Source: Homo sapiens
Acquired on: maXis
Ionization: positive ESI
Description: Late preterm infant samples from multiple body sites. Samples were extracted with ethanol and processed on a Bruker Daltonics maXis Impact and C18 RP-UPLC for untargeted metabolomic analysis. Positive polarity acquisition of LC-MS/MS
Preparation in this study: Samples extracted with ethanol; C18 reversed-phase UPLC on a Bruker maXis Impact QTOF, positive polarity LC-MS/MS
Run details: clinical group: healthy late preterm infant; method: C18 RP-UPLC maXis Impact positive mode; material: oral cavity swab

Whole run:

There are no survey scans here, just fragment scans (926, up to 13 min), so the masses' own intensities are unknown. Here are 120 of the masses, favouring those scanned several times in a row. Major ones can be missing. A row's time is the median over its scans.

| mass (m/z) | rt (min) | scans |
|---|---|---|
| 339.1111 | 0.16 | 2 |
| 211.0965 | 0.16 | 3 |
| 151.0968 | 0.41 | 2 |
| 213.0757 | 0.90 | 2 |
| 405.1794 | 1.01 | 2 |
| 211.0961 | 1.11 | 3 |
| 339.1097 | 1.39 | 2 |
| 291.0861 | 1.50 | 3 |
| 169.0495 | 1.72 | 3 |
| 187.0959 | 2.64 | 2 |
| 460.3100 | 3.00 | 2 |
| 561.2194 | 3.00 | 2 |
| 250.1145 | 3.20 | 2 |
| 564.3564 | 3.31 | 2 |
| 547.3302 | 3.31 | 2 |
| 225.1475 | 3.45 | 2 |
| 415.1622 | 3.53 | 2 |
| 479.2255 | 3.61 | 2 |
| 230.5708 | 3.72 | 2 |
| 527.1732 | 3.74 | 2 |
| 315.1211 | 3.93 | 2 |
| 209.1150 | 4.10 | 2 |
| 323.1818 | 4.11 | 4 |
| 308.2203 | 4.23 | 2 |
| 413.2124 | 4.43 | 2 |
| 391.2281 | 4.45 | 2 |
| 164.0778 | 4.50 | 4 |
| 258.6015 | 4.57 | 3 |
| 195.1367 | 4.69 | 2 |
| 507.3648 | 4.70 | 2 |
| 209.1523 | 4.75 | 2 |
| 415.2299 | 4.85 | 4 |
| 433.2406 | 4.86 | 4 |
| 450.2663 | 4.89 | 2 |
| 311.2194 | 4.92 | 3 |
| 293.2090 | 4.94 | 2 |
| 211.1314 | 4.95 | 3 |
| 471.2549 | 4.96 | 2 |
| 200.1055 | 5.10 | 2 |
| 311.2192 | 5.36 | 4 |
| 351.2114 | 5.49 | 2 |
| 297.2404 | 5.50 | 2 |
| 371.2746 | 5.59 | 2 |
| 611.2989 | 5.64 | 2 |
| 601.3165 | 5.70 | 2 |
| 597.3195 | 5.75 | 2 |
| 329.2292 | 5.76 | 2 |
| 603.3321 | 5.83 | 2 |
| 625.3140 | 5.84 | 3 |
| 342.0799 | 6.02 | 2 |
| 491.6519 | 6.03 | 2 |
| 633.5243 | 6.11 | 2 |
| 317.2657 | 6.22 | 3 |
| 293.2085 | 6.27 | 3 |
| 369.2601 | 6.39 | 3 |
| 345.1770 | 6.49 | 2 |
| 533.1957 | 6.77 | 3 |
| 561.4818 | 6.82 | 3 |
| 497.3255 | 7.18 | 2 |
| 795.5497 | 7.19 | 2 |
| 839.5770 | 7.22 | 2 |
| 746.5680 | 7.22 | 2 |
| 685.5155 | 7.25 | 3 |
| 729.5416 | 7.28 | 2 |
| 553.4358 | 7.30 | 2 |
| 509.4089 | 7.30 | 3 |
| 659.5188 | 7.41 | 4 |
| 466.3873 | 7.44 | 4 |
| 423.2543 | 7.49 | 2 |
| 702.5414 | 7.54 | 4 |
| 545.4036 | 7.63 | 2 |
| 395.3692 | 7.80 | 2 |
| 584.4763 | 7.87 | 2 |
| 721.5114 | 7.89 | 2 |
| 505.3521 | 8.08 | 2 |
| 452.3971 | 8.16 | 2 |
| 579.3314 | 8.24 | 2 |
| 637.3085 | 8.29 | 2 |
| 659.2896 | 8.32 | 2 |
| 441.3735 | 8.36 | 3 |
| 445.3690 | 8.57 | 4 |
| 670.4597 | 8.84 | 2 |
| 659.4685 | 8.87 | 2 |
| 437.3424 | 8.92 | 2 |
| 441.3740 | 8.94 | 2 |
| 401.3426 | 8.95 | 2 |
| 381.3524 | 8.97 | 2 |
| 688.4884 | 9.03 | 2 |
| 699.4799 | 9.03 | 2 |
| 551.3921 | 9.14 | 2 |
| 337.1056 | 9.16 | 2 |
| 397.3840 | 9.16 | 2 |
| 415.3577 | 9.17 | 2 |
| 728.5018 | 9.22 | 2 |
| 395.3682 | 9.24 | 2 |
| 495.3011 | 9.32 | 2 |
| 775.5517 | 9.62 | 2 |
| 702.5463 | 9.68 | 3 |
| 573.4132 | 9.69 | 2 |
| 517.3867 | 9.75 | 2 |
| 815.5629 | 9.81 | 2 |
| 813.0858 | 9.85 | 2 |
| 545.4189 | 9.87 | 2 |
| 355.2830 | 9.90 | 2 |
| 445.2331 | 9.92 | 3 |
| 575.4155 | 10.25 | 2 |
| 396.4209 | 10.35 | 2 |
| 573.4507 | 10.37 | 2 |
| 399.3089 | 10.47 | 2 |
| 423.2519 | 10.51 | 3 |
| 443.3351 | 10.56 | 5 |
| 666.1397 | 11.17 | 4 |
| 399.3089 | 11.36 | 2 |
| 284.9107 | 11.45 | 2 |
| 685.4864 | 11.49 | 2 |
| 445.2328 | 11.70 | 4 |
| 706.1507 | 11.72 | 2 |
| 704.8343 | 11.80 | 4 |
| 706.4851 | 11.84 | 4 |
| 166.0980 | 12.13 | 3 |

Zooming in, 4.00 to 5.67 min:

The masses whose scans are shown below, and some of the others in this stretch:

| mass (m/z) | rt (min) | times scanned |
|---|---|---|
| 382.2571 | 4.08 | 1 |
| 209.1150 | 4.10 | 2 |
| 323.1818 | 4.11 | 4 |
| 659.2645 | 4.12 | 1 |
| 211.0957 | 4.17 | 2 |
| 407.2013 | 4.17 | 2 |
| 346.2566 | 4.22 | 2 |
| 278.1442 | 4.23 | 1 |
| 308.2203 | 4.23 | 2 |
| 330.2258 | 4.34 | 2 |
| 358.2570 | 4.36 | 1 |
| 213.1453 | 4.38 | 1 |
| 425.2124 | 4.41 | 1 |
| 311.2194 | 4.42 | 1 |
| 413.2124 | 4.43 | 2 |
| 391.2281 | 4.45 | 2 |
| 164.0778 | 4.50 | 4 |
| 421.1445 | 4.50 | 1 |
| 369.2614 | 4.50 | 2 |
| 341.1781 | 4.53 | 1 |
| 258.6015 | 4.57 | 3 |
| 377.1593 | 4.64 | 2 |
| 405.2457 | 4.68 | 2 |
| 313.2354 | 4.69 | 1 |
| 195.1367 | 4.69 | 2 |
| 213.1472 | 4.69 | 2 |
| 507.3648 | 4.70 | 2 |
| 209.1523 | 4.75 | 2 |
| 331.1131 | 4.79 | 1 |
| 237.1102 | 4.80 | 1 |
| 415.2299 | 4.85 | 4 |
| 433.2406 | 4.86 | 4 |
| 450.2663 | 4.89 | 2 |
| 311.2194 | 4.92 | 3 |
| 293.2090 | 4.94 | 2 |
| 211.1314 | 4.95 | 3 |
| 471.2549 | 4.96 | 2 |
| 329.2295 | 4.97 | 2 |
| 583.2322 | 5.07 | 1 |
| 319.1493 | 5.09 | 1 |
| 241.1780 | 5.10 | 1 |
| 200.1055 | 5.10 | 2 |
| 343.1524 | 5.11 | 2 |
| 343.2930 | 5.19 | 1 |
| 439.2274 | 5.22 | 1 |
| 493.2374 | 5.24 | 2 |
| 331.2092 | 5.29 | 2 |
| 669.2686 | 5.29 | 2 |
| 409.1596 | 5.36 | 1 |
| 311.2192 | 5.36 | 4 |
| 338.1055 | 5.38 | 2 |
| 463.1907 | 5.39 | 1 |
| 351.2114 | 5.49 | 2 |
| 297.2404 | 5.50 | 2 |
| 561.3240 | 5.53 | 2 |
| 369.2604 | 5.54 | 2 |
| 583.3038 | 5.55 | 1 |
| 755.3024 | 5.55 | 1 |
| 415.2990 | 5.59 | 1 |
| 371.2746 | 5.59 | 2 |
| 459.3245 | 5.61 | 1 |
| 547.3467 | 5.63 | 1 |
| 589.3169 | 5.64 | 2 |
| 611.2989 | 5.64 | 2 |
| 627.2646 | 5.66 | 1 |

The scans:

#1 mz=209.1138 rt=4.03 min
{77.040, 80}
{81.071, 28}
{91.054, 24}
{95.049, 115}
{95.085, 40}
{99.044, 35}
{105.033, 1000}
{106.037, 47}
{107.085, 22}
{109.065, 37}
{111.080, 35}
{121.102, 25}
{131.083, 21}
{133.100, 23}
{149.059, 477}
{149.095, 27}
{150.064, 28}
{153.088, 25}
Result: Best ion formula, uncertain: C10H18NaO3+. The call may need more than this one scan.

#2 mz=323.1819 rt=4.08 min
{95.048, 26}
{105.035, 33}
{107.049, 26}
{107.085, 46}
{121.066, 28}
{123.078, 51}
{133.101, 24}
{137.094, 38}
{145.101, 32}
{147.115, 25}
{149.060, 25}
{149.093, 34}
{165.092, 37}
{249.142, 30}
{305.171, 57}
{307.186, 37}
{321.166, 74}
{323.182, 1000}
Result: Best ion formula, uncertain: C18H27O5+. A better scan would help confirm this.
Annotated peaks: 95.048 C6H7O+; 105.035 C7H5O+; 107.049 C7H7O+; 107.085 C8H11+; 121.066 C8H9O+; 133.101 C10H13+; 137.094 C9H13O+; 145.101 C11H13+; 147.115 C11H15+; 149.060 C9H9O2+; 165.092 C10H13O2+; 305.171 C18H25O4+; 323.182 C18H27O5+ precursor

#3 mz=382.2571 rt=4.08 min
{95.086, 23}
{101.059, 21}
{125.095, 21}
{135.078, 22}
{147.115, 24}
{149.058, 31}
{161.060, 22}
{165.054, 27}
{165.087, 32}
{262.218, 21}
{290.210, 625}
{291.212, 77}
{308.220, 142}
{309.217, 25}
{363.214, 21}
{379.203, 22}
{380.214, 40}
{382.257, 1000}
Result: Likely formula C21H35NO5 ([M+H]+, ion C21H36NO5+).
Annotated peaks: 149.058 C9H9O2+; 165.054 C9H9O3+; 290.210 C18H28NO2+; 308.220 C18H30NO3+; 382.257 C21H36NO5+ precursor

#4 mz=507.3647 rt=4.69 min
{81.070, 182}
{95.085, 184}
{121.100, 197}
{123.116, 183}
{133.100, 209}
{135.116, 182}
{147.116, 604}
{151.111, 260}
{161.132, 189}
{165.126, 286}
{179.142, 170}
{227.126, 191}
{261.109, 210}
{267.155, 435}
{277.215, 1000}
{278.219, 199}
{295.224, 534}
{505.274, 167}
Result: The ion is C30H51O6+.
Annotated peaks: 81.070 C6H9+; 95.085 C7H11+; 121.100 C9H13+; 123.116 C9H15+; 133.100 C10H13+; 135.116 C10H15+; 147.116 C11H15+; 151.111 C10H15O+; 161.132 C12H17+; 165.126 C11H17O+; 179.142 C12H19O+; 227.126 C12H19O4+; 261.109 C15H17O4+; 277.215 C18H29O2+; 295.224 C18H31O3+

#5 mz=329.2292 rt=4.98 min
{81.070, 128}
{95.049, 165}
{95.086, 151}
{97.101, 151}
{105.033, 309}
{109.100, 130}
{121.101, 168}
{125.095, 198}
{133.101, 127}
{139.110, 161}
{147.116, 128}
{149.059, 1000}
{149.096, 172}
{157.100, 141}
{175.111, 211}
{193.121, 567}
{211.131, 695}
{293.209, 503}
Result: Tentatively the lipid FA 18:2;O3 (C18H32O5, [M+H]+).
Annotated peaks: 81.070 C6H9+; 95.049 C6H7O+; 95.086 C7H11+; 97.101 C7H13+; 105.033 C7H5O+; 109.100 C8H13+; 121.101 C9H13+; 125.095 C8H13O+; 133.101 C10H13+; 139.110 C9H15O+; 147.116 C11H15+; 149.059 C9H9O2+; 149.096 C10H13O+; 157.100 C12H13+; 175.111 C12H15O+; 211.131 C12H19O3+; 293.209 C18H29O3+

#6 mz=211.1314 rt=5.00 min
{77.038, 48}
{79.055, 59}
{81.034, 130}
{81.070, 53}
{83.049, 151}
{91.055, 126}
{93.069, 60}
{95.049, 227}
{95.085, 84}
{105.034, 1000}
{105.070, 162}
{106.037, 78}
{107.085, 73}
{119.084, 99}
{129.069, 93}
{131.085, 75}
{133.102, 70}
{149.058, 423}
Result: Likely formula C12H18O3 ([M+H]+, ion C12H19O3+).
Annotated peaks: 77.038 C6H5+; 79.055 C6H7+; 81.034 C5H5O+; 81.070 C6H9+; 83.049 C5H7O+; 91.055 C7H7+; 93.069 C7H9+; 95.049 C6H7O+; 95.085 C7H11+; 105.034 C7H5O+; 105.070 C8H9+; 107.085 C8H11+; 119.084 C9H11+; 129.069 C10H9+; 131.085 C10H11+; 133.102 C10H13+; 149.058 C9H9O2+

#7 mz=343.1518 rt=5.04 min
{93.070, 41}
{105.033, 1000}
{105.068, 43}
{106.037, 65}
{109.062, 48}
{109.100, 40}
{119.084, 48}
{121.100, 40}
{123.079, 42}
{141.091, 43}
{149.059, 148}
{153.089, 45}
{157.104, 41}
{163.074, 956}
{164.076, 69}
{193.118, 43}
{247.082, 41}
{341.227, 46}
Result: Likely formula C20H22O5 ([M+H]+, ion C20H23O5+).
Annotated peaks: 93.070 C7H9+; 105.033 C7H5O+; 105.068 C8H9+; 119.084 C9H11+; 123.079 C8H11O+; 141.091 C8H13O2+; 149.059 C9H9O2+; 153.089 C9H13O2+; 163.074 C10H11O2+

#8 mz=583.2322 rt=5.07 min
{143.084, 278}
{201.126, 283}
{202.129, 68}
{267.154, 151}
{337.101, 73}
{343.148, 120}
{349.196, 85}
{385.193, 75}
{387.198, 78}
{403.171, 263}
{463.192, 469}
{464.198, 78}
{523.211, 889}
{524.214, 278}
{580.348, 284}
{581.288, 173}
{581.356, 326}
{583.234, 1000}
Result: Best ion formula, uncertain: C26H40NaO13+.
Annotated peaks: 267.154 C13H24NaO4+; 343.148 C18H24NaO5+; 385.193 C21H30NaO5+; 403.171 C20H28NaO7+; 523.211 C24H36NaO11+; 583.234 C26H40NaO13+ precursor

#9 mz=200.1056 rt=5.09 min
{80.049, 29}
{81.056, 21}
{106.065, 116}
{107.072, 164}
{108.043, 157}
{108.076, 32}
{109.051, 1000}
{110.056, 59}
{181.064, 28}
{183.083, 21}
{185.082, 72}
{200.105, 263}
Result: [M+H]+ of C13H13NO; a weak lead is 3-(4-methylanilino)phenol, Cc1ccc(Nc2cccc(O)c2)cc1 or something close to it. Class: Benzene and substituted derivatives.
Annotated peaks: 106.065 C7H8N+; 108.043 C6H6NO+; 200.105 C13H14NO+ precursor

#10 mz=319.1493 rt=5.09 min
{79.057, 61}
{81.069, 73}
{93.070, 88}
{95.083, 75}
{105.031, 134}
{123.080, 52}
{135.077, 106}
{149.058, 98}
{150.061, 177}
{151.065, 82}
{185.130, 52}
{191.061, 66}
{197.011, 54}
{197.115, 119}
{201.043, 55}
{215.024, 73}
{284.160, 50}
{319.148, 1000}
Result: Likely formula C16H24O5 ([M+Na]+, ion C16H24NaO5+). Class: Benzene and substituted derivatives. A better scan would help confirm this.
Annotated peaks: 81.069 C6H9+; 93.070 C7H9+; 105.031 C5H6NaO+; 123.080 C8H11O+; 135.077 C7H12NaO+; 319.148 C16H24NaO5+ precursor
Possible structures for C16H24O5 [M+Na]+ (probability): 2-[2-(2-propoxyethoxy)ethoxy]ethyl benzoate, CCCOCCOCCOCCOC(=O)c1ccccc1 (in silico), p=0.11; 2-[2-(2-propan-2-yloxyethoxy)ethoxy]ethyl benzoate, CC(C)OCCOCCOCCOC(=O)c1ccccc1, p=0.10; not listed, p=0.79

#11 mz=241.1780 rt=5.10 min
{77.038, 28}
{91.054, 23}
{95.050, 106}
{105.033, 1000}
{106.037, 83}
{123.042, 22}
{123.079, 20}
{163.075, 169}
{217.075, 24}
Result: Ranked ion formulas (unconfirmed): C14H25O3+ 0.50. Under C14H25O3+: peaks explained: 105.033 C7H5O+, 95.050 C6H7O+. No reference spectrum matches.

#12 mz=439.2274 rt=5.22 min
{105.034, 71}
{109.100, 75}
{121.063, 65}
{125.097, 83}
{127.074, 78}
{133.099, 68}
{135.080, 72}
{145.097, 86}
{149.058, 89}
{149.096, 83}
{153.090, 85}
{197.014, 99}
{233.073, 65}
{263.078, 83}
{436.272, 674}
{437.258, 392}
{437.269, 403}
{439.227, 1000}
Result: No confident formula. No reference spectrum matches.

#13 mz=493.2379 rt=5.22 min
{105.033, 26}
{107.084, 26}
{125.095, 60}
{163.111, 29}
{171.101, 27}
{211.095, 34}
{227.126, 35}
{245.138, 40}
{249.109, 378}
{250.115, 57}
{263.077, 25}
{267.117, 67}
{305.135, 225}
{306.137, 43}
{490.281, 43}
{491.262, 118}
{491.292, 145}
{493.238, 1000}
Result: Likely formula C24H38O9 ([M+Na]+, ion C24H38NaO9+). A better scan would help confirm this.
Annotated peaks: 125.095 C8H13O+; 163.111 C11H15O+; 263.077 C10H15O8+; 493.238 C24H38NaO9+ precursor

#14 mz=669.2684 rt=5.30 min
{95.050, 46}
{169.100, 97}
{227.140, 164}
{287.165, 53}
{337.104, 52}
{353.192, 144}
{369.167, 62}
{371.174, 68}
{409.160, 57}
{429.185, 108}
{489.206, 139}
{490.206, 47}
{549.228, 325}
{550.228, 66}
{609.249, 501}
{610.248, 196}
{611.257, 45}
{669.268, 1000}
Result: Best ion formula, uncertain: C30H46NaO15+.
Annotated peaks: 95.050 C6H7O+; 287.165 C18H23O3+; 369.167 C20H26NaO5+; 429.185 C22H30NaO7+; 489.206 C24H34NaO9+; 609.249 C28H42NaO13+; 669.268 C30H46NaO15+ precursor

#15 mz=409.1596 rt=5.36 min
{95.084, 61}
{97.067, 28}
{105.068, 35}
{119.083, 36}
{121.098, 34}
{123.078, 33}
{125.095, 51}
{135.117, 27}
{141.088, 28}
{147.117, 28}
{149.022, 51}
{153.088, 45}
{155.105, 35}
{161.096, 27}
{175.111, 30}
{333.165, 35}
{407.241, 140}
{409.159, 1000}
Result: Best ion formula, uncertain: C22H26NaO6+. A better scan would help confirm this.
Annotated peaks: 135.117 C10H15+; 141.088 C6H14NaO2+; 147.117 C11H15+; 153.088 C7H14NaO2+; 161.096 C11H13O+; 409.159 C22H26NaO6+ precursor
Possible structures for C22H26O6 [M+Na]+ (probability): Cc1cccc(C2OC3COC(c4cccc(C)c4)OC3C(C(O)CO)O2)c1, p=0.12; not listed, p=0.88

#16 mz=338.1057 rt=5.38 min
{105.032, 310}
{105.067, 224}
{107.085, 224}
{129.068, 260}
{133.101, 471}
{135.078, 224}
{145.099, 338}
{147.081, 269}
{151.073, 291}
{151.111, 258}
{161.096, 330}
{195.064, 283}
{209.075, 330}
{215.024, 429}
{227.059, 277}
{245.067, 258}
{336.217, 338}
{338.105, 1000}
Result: Tentatively Diethylene glycol dibenzoate, O=C(OCCOCCOC(=O)c1ccccc1)c1ccccc1 (C18H18O5, [M+Na]+). What was isolated is the M+1 isotope of that ion.

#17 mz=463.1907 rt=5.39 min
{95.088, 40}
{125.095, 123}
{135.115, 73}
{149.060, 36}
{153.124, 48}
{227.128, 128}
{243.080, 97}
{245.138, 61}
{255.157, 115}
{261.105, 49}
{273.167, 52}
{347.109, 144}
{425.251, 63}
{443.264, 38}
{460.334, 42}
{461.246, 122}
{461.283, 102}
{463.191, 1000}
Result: Best ion formula, uncertain: C22H32NaO9+. A better scan would help confirm this.
Annotated peaks: 149.060 C9H9O2+; 153.124 C8H18NaO+; 227.128 C12H19O4+; 347.109 C16H20NaO7+; 463.191 C22H32NaO9+ precursor

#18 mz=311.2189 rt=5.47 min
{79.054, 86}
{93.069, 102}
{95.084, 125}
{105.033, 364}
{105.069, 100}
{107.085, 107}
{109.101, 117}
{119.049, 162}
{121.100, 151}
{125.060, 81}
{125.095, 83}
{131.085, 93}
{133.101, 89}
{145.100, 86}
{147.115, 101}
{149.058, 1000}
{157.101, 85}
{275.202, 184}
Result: The ion is C18H31O4+. A better scan would help confirm this.
Annotated peaks: 79.054 C6H7+; 93.069 C7H9+; 95.084 C7H11+; 105.033 C7H5O+; 105.069 C8H9+; 107.085 C8H11+; 109.101 C8H13+; 119.049 C8H7O+; 121.100 C9H13+; 125.060 C7H9O2+; 125.095 C8H13O+; 131.085 C10H11+; 133.101 C10H13+; 145.100 C11H13+; 147.115 C11H15+; 149.058 C9H9O2+; 157.101 C12H13+; 275.202 C18H27O2+

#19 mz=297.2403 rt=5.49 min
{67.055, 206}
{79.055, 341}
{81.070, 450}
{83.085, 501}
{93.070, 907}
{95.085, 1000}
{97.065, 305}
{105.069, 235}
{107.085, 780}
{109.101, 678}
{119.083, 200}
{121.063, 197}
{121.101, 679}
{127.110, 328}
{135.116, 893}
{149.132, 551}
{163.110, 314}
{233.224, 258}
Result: Tentatively the lipid FA 18:2;O (C18H32O3, [M+H]+).
Annotated peaks: 67.055 C5H7+; 79.055 C6H7+; 81.070 C6H9+; 83.085 C6H11+; 93.070 C7H9+; 95.085 C7H11+; 97.065 C6H9O+; 105.069 C8H9+; 107.085 C8H11+; 109.101 C8H13+; 119.083 C9H11+; 121.063 C8H9O+; 121.101 C9H13+; 127.110 C8H15O+; 135.116 C10H15+; 149.132 C11H17+; 163.110 C11H15O+; 233.224 C17H29+

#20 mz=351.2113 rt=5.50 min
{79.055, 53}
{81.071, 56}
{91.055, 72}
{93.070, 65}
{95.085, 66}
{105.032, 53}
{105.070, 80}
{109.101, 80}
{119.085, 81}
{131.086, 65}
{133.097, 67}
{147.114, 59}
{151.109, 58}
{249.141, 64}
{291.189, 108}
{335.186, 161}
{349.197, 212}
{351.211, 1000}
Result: Likely formula C20H30O5 ([M+H]+, ion C20H31O5+). A better scan would help confirm this.
Annotated peaks: 79.055 C6H7+; 81.071 C6H9+; 91.055 C7H7+; 93.070 C7H9+; 95.085 C7H11+; 105.032 C7H5O+; 105.070 C8H9+; 109.101 C8H13+; 119.085 C9H11+; 131.086 C10H11+; 335.186 C19H27O5+

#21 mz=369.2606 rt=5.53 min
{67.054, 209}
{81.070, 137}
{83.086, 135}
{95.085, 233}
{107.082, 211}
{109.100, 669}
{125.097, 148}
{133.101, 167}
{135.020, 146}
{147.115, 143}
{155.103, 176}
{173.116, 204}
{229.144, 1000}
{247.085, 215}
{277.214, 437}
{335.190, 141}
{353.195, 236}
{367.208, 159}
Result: Likely formula C21H36O5 ([M+H]+, ion C21H37O5+).
Annotated peaks: 67.054 C5H7+; 81.070 C6H9+; 83.086 C6H11+; 95.085 C7H11+; 109.100 C8H13+; 125.097 C8H13O+; 133.101 C10H13+; 147.115 C11H15+; 173.116 C9H17O3+; 229.144 C12H21O4+; 277.214 C18H29O2+

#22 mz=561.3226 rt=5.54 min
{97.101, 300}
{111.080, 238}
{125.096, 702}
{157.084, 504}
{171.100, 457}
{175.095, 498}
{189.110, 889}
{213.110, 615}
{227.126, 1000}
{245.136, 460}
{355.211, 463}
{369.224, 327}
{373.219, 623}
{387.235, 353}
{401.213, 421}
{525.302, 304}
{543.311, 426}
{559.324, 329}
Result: Best ion formula, uncertain: C28H49O11+.
Annotated peaks: 97.101 C7H13+; 111.080 C7H11O+; 125.096 C8H13O+; 157.084 C8H13O3+; 171.100 C9H15O3+; 175.095 C8H15O4+; 189.110 C9H17O4+; 213.110 C11H17O4+; 227.126 C12H19O4+; 245.136 C12H21O5+; 355.211 C19H31O6+; 369.224 C20H33O6+; 373.219 C19H33O7+; 387.235 C20H35O7+; 401.213 C20H33O8+; 525.302 C28H45O9+; 543.311 C28H47O10+

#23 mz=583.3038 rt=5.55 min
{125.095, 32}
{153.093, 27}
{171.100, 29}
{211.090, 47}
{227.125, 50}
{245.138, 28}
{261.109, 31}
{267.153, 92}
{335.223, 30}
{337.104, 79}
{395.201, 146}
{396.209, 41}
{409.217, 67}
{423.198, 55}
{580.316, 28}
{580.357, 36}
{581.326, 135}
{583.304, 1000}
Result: Likely formula C28H48O11 ([M+Na]+, ion C28H48NaO11+).
Annotated peaks: 153.093 C9H13O2+; 267.153 C13H24NaO4+; 423.198 C20H32NaO8+; 583.304 C28H48NaO11+ precursor

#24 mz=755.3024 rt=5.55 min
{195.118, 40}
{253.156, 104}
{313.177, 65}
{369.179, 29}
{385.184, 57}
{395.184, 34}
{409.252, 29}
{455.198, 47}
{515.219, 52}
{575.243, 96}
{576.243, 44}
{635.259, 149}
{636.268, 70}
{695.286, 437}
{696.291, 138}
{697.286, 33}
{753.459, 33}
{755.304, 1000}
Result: Best ion formula, uncertain: C34H52NaO17+.
Annotated peaks: 195.118 C15H15+; 455.198 C24H32NaO7+; 515.219 C26H36NaO9+; 575.243 C28H40NaO11+; 695.286 C32H48NaO15+; 755.304 C34H52NaO17+ precursor

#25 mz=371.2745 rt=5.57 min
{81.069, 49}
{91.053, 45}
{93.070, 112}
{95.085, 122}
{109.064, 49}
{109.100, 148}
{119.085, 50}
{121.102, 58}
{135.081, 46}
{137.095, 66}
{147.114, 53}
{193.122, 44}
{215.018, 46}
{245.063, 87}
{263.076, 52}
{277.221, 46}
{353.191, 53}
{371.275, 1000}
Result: Best ion formula, uncertain: C21H39O5+. A better scan would help confirm this.
Annotated peaks: 81.069 C6H9+; 91.053 C7H7+; 93.070 C7H9+; 95.085 C7H11+; 109.064 C7H9O+; 109.100 C8H13+; 119.085 C9H11+; 121.102 C9H13+; 135.081 C9H11O+; 137.095 C9H13O+; 193.122 C12H17O2+; 371.275 C21H39O5+ precursor

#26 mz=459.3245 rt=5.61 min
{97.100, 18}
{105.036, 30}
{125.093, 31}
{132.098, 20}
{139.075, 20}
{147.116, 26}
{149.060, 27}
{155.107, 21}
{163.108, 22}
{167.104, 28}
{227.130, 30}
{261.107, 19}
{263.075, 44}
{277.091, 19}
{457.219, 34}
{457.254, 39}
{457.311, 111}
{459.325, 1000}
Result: Fragments with one fitting formula: 97.100 C7H13+. No confident formula. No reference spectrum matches.

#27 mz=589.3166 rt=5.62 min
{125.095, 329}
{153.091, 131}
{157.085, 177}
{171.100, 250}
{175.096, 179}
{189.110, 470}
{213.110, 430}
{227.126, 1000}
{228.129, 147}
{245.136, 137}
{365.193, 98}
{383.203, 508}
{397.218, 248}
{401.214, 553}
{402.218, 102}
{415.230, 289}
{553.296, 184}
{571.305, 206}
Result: Best ion formula, uncertain: C29H49O12+.
Annotated peaks: 125.095 C8H13O+; 153.091 C9H13O2+; 157.085 C8H13O3+; 171.100 C9H15O3+; 175.096 C8H15O4+; 189.110 C9H17O4+; 213.110 C11H17O4+; 227.126 C12H19O4+; 245.136 C12H21O5+; 365.193 C20H29O6+; 383.203 C20H31O7+; 397.218 C21H33O7+; 401.214 C20H33O8+; 415.230 C21H35O8+; 553.296 C29H45O10+; 571.305 C29H47O11+

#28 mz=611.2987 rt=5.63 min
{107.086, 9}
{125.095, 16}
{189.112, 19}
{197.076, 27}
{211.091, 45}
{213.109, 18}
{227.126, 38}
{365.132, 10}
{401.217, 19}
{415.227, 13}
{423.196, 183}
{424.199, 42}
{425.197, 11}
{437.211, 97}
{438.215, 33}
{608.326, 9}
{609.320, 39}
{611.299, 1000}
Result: Best ion formula, uncertain: C29H48NaO12+.
Annotated peaks: 107.086 C8H11+; 189.112 C9H17O4+; 197.076 C8H14NaO4+; 211.091 C9H16NaO4+; 213.109 C9H18NaO4+; 611.299 C29H48NaO12+ precursor

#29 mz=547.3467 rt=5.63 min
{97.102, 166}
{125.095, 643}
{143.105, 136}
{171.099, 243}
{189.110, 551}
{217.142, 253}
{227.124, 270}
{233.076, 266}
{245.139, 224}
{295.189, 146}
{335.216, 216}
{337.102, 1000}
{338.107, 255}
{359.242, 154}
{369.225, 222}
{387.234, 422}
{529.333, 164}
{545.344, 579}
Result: Likely formula C28H50O10 ([M+H]+, ion C28H51O10+). A better scan would help confirm this.
Annotated peaks: 97.102 C7H13+; 125.095 C8H13O+; 143.105 C8H15O2+; 189.110 C9H17O4+; 217.142 C11H21O4+; 245.139 C12H21O5+; 295.189 C17H27O4+; 359.242 C19H35O6+; 369.225 C20H33O6+; 387.234 C20H35O7+; 529.333 C28H49O9+

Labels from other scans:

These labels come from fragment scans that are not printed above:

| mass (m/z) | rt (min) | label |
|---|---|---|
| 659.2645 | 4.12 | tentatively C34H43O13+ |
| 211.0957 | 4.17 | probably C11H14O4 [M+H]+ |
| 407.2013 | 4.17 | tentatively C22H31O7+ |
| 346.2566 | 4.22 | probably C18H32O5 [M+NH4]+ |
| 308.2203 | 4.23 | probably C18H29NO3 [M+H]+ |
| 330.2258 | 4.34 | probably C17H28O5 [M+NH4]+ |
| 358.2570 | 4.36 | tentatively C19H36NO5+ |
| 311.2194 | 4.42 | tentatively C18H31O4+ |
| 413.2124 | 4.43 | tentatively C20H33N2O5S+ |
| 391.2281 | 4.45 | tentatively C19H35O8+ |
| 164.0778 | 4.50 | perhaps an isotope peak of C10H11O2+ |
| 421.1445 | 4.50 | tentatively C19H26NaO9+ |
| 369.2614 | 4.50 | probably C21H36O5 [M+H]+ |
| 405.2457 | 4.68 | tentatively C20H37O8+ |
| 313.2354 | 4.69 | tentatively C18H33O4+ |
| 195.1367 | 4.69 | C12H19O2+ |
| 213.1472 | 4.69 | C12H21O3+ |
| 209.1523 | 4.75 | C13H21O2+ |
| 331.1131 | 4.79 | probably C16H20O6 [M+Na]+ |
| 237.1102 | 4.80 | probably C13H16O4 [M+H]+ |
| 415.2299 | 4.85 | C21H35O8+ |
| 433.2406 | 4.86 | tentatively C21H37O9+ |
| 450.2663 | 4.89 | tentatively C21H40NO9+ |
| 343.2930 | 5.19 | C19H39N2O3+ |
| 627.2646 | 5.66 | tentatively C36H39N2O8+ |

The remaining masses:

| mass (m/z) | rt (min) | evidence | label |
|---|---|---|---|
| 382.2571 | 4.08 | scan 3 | probably C21H35NO5 [M+H]+ |
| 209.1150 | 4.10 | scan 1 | tentatively C10H18NaO3+ |
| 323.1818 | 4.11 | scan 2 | tentatively C18H27O5+ |
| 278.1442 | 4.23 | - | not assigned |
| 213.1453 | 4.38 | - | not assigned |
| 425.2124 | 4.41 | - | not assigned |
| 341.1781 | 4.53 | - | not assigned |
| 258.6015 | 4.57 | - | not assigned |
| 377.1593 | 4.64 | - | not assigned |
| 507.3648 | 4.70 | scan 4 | C30H51O6+ |
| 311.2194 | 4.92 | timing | probably [M+H-H2O]+ of the molecule that gives 329.2295 (tentatively FA 18:2;O3) |
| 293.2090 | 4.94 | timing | probably [M+H-2H2O]+ of the molecule that gives 329.2295 (tentatively FA 18:2;O3) |
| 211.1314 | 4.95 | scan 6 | probably C12H18O3 [M+H]+ |
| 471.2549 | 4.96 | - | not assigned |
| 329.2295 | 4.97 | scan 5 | tentatively FA 18:2;O3, C18H32O5 [M+H]+ |
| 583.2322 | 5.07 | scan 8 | tentatively C26H40NaO13+ |
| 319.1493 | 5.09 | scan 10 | probably C16H24O5 [M+Na]+ |
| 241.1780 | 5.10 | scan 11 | not assigned |
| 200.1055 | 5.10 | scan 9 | tentatively 3-(4-methylanilino)phenol or an isomer, C13H13NO [M+H]+ |
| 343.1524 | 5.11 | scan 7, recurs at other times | probably C20H22O5 [M+H]+ (perhaps background, or a peak's tail) |
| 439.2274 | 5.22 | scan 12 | not assigned |
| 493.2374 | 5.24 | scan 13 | probably C24H38O9 [M+Na]+ |
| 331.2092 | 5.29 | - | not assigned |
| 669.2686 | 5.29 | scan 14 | tentatively C30H46NaO15+ |
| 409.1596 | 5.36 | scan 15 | tentatively C22H26NaO6+ |
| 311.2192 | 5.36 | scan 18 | probably C18H31O4+ |
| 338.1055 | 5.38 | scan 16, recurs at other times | perhaps an isotope peak of C18H18NaO5+ (perhaps background, or a peak's tail) |
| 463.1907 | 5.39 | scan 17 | tentatively C22H32NaO9+ |
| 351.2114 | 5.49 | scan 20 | probably C20H30O5 [M+H]+ |
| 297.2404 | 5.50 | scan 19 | tentatively FA 18:2;O, C18H32O3 [M+H]+ |
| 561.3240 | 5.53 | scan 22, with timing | probably [M+H]+ of the molecule that gives 583.3038 (C28H48O11) |
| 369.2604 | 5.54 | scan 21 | probably C21H36O5 [M+H]+ |
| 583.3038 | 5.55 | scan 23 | probably C28H48O11 [M+Na]+ |
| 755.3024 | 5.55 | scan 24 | tentatively C34H52NaO17+ |
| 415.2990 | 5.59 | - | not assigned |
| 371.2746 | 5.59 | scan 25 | tentatively C21H39O5+ |
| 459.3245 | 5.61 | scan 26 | not assigned |
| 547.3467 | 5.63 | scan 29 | probably C28H50O10 [M+H]+ |
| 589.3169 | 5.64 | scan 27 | tentatively C29H49O12+ |
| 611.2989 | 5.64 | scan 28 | tentatively C29H48NaO12+ |

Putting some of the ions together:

- At 4.97 min, 3 masses probably come from one molecule, tentatively FA 18:2;O3 (C18H32O5): 329.2295 [M+H]+, 311.2194 [M+H-H2O]+ and 293.2090 [M+H-2H2O]+.
- At 5.55 min, 2 masses probably come from one molecule, C28H48O11: 583.3038 [M+Na]+ and 561.3240 [M+H]+.